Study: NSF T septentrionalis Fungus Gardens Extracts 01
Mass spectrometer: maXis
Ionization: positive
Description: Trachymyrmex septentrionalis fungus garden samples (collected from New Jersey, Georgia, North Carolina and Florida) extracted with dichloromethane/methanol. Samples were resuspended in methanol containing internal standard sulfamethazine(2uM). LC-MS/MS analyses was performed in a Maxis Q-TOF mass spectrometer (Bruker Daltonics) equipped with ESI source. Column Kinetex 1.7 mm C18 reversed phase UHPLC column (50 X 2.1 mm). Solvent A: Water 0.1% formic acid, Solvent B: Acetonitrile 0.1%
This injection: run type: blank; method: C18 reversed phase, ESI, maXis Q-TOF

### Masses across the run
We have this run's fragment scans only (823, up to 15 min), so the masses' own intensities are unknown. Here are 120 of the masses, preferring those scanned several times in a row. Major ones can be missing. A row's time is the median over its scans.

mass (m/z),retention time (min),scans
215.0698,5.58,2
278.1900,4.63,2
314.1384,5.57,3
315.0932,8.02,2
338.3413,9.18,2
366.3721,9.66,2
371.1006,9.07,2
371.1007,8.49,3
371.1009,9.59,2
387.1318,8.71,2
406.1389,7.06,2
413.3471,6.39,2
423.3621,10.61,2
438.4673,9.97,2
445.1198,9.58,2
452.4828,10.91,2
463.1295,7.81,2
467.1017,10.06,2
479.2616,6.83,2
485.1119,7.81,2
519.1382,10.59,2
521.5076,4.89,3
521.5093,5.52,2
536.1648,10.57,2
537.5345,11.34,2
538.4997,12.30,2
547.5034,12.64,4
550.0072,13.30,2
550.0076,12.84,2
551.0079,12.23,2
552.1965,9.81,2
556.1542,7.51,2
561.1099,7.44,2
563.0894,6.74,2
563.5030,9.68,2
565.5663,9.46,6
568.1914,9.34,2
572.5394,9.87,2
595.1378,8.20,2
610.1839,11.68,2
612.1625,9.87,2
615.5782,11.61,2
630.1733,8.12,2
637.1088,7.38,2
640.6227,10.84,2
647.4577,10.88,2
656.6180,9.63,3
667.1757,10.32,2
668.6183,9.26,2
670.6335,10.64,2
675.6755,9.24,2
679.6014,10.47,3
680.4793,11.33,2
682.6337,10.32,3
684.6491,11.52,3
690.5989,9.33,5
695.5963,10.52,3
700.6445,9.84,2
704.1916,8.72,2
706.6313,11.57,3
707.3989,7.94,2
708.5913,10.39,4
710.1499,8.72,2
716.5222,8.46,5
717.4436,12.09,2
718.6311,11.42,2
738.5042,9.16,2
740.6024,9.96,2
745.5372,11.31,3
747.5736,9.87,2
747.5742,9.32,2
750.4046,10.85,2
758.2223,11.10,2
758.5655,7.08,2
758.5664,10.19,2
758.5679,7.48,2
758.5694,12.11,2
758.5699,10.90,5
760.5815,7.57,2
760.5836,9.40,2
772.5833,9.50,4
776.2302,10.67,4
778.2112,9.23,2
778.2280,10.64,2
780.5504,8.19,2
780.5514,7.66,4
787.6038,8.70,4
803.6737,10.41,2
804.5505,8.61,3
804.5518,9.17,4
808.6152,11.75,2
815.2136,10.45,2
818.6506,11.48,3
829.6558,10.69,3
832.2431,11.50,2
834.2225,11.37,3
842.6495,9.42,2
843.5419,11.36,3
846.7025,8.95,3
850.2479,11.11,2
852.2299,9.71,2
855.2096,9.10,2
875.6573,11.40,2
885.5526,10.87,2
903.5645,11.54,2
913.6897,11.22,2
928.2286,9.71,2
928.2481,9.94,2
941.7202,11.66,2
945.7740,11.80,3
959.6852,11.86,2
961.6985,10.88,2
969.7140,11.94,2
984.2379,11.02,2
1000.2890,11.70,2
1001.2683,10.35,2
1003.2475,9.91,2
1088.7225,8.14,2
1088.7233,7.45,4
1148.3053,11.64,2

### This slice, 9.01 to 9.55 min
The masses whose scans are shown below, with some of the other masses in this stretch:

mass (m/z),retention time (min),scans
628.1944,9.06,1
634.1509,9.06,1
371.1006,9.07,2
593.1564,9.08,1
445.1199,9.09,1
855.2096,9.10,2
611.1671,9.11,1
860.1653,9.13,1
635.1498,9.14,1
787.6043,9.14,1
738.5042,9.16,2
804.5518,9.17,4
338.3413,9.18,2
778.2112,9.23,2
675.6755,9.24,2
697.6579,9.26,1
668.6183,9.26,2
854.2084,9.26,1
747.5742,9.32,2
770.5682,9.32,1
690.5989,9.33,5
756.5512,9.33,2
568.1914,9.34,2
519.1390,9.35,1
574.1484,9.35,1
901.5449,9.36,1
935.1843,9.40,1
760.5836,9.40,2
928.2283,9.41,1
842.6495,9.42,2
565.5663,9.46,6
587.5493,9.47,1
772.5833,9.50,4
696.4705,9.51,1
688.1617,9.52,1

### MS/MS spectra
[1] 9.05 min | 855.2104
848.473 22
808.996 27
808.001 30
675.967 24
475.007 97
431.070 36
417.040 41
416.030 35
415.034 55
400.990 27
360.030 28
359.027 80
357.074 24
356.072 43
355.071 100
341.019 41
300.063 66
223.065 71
Ion formula probably C42H40NaO18+.
Assigned peaks: 300.063 C16H12O6+•

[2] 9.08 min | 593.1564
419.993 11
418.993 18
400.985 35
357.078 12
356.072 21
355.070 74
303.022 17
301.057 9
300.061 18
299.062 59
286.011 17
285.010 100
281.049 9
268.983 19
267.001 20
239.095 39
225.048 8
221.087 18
Reads as siloxane background ion.

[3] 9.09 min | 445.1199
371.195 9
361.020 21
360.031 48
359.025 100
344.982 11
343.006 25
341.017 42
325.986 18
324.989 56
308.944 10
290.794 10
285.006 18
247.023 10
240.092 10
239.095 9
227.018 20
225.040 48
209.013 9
Reads as siloxane background ion.

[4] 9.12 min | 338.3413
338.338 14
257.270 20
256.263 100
Ion formula C22H44NO+; adduct and structure open.
Assigned peaks: 338.338 C22H44NO+ precursor | 256.263 C16H34NO+ (C6H10 lost)
Possible structures for C22H43NO [M+H]+ (probability): N-cyclohexylhexadecanamide, CCCCCCCCCCCCCCCC(=O)NC1CCCCC1, p=0.22 | not listed, p=0.78

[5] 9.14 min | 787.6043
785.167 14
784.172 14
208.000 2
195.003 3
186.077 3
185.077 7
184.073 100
Ion formula C44H85NO8P+; adduct and structure open. Class: Glycerophospholipids. The selected precursor is its M+1 isotope peak.

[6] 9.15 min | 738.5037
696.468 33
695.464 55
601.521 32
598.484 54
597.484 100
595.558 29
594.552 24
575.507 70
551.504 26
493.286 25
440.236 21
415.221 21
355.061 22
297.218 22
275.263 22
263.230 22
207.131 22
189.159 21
Ion formula probably C39H74NNaO8P+.

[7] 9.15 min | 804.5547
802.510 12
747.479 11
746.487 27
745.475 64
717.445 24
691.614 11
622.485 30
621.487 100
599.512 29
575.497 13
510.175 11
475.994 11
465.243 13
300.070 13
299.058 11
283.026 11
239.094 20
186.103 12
Ion formula C44H80NNaO8P+; adduct and structure open. Class: Glycerophospholipids. This scan alone may not settle the call.
Assigned peaks: 746.487 C41H72NaO8P+• | 745.475 C41H71NaO8P+ (C3H9N lost) | 717.445 C39H67NaO8P+ (C5H13N lost) | 239.094 C15H13NO2+• | 186.103 C13H14O+•

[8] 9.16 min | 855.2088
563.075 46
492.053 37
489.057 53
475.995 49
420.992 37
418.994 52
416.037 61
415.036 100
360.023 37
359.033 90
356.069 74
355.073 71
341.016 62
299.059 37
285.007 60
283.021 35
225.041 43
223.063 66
Ion formula probably C42H40NaO18+. This scan alone may not settle the call.
Assigned peaks: 492.053 C21H16O14+• | 489.057 C27H14NaO8+ | 416.037 C19H12O11+• | 356.069 C22H12O5+• | 299.059 C7H16NaO11+ | 283.021 C13H8NaO6+

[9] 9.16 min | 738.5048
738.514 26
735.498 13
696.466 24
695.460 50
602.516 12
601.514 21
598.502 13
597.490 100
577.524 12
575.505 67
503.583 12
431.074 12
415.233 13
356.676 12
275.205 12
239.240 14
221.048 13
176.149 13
Ion formula probably C39H74NNaO8P+. Class: Glycerophospholipids.
Assigned peaks: 695.460 C37H69NaO8P+ (C2H5N lost) | 601.514 C37H70NaO4+ | 575.505 C37H67O4+

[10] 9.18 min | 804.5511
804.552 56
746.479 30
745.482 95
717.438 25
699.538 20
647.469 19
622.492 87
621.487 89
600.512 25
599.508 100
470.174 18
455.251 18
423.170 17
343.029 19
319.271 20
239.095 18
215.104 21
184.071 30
Likely formula C44H80NO8P ([M+Na]+, ion C44H80NNaO8P+). Class: Glycerophospholipids.
Assigned peaks: 804.552 C44H80NNaO8P+ precursor | 647.469 C42H63O5+ | 622.492 C35H70NNaO4P+ | 599.508 C42H65NO+•

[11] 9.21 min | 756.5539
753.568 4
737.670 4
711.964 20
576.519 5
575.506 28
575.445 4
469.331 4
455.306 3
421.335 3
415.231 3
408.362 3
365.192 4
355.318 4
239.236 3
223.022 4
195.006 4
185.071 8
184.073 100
Fragments are those of a phosphatidylcholine. Mass fits PC 34:3, C42H78NO8P, as [M+H]+.
Assigned peaks: 575.506 C40H65NO+• | 184.073 C5H15NO4P+

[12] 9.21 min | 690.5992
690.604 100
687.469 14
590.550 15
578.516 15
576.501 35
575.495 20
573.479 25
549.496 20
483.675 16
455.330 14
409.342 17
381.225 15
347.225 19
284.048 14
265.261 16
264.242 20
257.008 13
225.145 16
Ion formula probably C41H81NNaO5+. This ion alone may not settle the call.

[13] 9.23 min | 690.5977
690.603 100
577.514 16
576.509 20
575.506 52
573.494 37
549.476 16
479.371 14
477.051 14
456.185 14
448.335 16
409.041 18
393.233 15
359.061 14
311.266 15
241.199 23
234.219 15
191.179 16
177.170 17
Ion formula probably C41H81NNaO5+. This ion alone may not settle the call.

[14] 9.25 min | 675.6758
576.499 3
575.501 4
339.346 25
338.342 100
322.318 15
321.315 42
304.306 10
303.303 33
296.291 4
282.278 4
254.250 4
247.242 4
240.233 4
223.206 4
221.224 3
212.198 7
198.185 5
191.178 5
Ion formula C44H87N2O2+; adduct and structure open. Class: Fatty Acyls.
Assigned peaks: 338.342 C22H44NO+ | 321.315 C22H41O+ | 303.303 C22H39+ | 282.278 C18H36NO+ | 223.206 C15H27O+ | 198.185 C12H24NO+ | 191.178 C14H23+

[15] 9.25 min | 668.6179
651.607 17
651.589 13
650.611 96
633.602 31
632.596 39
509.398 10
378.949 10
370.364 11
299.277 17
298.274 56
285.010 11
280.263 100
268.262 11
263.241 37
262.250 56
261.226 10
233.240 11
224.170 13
Probably Cer 41:1;O4, C41H81NO5, as [M+H]+.

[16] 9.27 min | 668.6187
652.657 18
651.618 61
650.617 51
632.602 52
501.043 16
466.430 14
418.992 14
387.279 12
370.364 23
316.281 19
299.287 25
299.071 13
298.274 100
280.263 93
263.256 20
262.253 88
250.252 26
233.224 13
Probably Cer 41:1;O4, C41H81NO5, as [M+H]+.
Assigned peaks: 298.274 C18H36NO2+ | 280.263 C18H34NO+ | 262.253 C18H32N+ | 250.252 C17H32N+

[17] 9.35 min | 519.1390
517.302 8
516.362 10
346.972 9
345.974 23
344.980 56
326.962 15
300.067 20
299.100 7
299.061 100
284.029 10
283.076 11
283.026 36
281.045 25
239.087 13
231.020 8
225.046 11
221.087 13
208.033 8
Reads as siloxane background ion.

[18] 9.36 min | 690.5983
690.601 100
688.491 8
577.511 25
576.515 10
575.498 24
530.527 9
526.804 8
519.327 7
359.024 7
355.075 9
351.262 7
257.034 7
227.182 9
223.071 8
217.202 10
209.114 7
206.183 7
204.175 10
Elutes with scan 15, and together they fit one molecule, C41H81NO5, as [M+H]+ there and [M+Na]+ here. That would make the ion C41H81NNaO5+.

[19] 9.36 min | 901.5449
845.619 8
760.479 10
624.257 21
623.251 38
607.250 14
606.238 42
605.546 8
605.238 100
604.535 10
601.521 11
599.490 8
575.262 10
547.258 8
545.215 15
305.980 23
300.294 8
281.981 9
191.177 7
Ion formula probably C55H73N4O7+. Class: Tetrapyrroles and derivatives.
Assigned peaks: 624.257 C35H36N4O7+• | 623.251 C35H35N4O7+ | 606.238 C36H34N2O7+• | 605.238 C35H33N4O6+ | 547.258 C35H35N2O4+ | 545.215 C30H31N3O7+•
Possible structures for C55H72N4O7 [M+H]+ (probability): C=Cc1c(C)c2cc3nc(c4c5[nH]c(cc6nc(cc1[nH]2)C(C=O)=C6CC)c(C)c5C(=O)C4(O)C(=O)OC)C(CCC(=O)OCC=C(C)CCCC(C)CCCC(C)CCCC(C)C)C3C, p=0.13 | C=CC1=C(C)C2=NC1=CC1=NC(=C(CC)C1=CO)C=c1[nH]c3c(c1C)C(=O)C(O)(C(=O)OC)C=3C1=NC(=C2)C(C)C1CCC(=O)OCC=C(C)CCCC(C)CCCC(C)CCCC(C)C, p=0.04 | not listed, p=0.83

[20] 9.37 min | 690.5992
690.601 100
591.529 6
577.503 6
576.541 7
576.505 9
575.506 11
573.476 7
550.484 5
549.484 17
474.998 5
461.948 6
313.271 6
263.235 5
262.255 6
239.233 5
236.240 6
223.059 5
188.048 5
Comes out with scan 15, and the two masses fit one molecule, C41H81NO5, as [M+H]+ there and [M+Na]+ here. So this ion is probably C41H81NNaO5+.

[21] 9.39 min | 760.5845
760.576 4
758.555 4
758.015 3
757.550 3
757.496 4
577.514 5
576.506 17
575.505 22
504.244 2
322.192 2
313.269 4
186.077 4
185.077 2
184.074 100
Level 3: PC 34:1 | C42H82NO8P | [M+H]+.
Assigned peaks: 760.576 C42H83NO8P+ precursor | 575.505 C37H67O4+ | 184.074 C5H15NO4P+

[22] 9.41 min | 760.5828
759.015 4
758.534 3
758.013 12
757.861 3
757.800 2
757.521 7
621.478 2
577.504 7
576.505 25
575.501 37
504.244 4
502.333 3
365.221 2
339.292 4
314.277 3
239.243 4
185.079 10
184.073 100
[M+H]+ of PC 34:1, C42H82NO8P (rule-based lipid annotation).
Assigned peaks: 575.501 C37H67O4+ | 184.073 C5H15NO4P+

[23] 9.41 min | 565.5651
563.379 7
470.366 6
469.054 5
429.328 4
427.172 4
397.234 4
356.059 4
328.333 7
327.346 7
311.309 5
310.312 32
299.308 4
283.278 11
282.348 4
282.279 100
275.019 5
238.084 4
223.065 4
Ion formula probably C36H73N2O2+.
Assigned peaks: 282.279 C18H36NO+
Possible structures for C36H72N2O2 [M+H]+ (probability): N-[2-(hexadecanoylamino)ethyl]octadecanamide, CCCCCCCCCCCCCCCCCC(=O)NCCNC(=O)CCCCCCCCCCCCCCC, p=0.13 | not listed, p=0.87

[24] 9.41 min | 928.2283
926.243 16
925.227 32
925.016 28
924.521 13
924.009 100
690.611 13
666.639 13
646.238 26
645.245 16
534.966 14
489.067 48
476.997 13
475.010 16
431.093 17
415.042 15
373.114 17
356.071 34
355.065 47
Reads as siloxane background ion. This scan alone may not settle the call.

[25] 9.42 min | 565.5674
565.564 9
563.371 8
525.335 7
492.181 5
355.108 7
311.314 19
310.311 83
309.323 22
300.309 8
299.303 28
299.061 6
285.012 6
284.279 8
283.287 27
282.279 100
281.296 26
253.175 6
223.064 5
Ion formula probably C36H73N2O2+.
Assigned peaks: 565.564 C36H73N2O2+ precursor | 310.311 C20H40NO+ | 282.279 C18H36NO+
Possible structures for C36H72N2O2 [M+H]+ (probability): N-[2-(hexadecanoylamino)ethyl]octadecanamide, CCCCCCCCCCCCCCCCCC(=O)NCCNC(=O)CCCCCCCCCCCCCCC, p=0.15 | not listed, p=0.85

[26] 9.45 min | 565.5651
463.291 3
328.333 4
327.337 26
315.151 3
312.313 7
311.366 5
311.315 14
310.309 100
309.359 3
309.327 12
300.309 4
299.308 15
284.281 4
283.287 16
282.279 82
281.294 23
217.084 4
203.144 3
[M+H]+ of C36H72N2O2; probably N-[2-(hexadecanoylamino)ethyl]octadecanamide, CCCCCCCCCCCCCCCCCC(=O)NCCNC(=O)CCCCCCCCCCCCCCC or a near isomer.
Assigned peaks: 327.337 C20H43N2O+ | 311.366 C22H47+ | 310.309 C20H40NO+ | 309.327 C20H41N2+ | 282.279 C18H36NO+ | 281.294 C18H37N2+

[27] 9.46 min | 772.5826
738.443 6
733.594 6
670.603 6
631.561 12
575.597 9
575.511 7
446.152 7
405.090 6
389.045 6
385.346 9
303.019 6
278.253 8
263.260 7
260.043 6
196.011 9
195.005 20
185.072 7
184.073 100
Ion formula probably C43H83NO8P+. Class: Glycerophospholipids.
Assigned peaks: 385.346 C27H45O+ | 195.005 C5H8O6P+ | 184.073 C5H15NO4P+

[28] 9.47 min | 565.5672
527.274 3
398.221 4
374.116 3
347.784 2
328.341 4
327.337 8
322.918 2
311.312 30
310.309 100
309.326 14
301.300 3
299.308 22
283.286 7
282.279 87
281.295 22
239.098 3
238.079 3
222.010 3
[M+H]+ of C36H72N2O2; probably N-[2-(hexadecanoylamino)ethyl]octadecanamide, CCCCCCCCCCCCCCCCCC(=O)NCCNC(=O)CCCCCCCCCCCCCCC or a near isomer.
Assigned peaks: 327.337 C20H43N2O+ | 310.309 C20H40NO+ | 309.326 C20H41N2+ | 282.279 C18H36NO+ | 281.295 C18H37N2+

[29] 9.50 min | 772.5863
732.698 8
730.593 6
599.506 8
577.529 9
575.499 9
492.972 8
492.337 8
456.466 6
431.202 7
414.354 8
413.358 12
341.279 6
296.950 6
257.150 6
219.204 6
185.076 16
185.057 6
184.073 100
Ion formula probably C43H83NO8P+. Class: Glycerophospholipids.
Assigned peaks: 577.529 C34H74O4P+ | 257.150 C10H26O5P+ | 185.057 C5H14O5P+ | 184.073 C5H15NO4P+

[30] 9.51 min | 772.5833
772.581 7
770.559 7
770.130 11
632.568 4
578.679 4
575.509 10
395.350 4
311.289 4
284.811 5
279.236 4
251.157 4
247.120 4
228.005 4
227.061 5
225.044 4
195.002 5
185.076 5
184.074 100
Ion formula probably C43H83NO8P+. Class: Glycerophospholipids.
Assigned peaks: 772.581 C43H83NO8P+ precursor | 395.350 C25H47O3+ | 184.074 C5H15NO4P+

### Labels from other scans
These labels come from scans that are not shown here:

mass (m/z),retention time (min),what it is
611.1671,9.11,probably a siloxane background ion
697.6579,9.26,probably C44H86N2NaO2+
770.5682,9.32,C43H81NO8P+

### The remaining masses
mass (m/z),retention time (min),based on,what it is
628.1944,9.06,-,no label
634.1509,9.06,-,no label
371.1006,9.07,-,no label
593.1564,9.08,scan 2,probably a siloxane background ion
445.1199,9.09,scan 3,probably a siloxane background ion
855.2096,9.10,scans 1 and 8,tentatively C42H40NaO18+
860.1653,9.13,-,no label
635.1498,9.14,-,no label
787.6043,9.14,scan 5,perhaps an isotope peak of C44H85NO8P+
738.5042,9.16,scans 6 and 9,tentatively C39H74NNaO8P+
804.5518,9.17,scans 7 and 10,probably C44H80NO8P [M+Na]+
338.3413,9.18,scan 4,C22H44NO+
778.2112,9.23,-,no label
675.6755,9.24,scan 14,C44H87N2O2+
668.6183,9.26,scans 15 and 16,"likely Cer 41:1;O4, C41H81NO5 [M+H]+"
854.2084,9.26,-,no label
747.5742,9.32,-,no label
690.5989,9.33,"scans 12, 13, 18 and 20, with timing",probably [M+Na]+ of the molecule that gives 668.6183 (likely Cer 41:1;O4)
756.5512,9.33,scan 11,"PC 34:3, C42H78NO8P [M+H]+"
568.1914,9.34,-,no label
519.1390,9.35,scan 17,probably a siloxane background ion
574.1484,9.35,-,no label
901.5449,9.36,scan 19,tentatively C55H73N4O7+
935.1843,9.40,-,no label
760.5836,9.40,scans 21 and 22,"PC 34:1, C42H82NO8P [M+H]+"
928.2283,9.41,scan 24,probably a siloxane background ion
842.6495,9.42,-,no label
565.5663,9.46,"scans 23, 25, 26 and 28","likely N-[2-(hexadecanoylamino)ethyl]octadecanamide or an isomer, C36H72N2O2 [M+H]+, usually a lab contaminant"
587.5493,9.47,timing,"probably [M+Na]+ of the molecule that gives 565.5663 (likely N-[2-(hexadecanoylamino)ethyl]octadecanamide or an isomer), usually a lab contaminant"
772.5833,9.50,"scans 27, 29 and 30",tentatively C43H83NO8P+
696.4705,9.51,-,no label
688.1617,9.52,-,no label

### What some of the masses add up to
- At 9.26 min, 2 masses probably come from one molecule, likely Cer 41:1;O4 (C41H81NO5): 668.6183 [M+H]+ and 690.5989 [M+Na]+.
- At 9.46 min, 2 masses probably come from one molecule, likely N-[2-(hexadecanoylamino)ethyl]octadecanamide or an isomer (C36H72N2O2), usually a lab contaminant: 565.5663 [M+H]+ and 587.5493 [M+Na]+.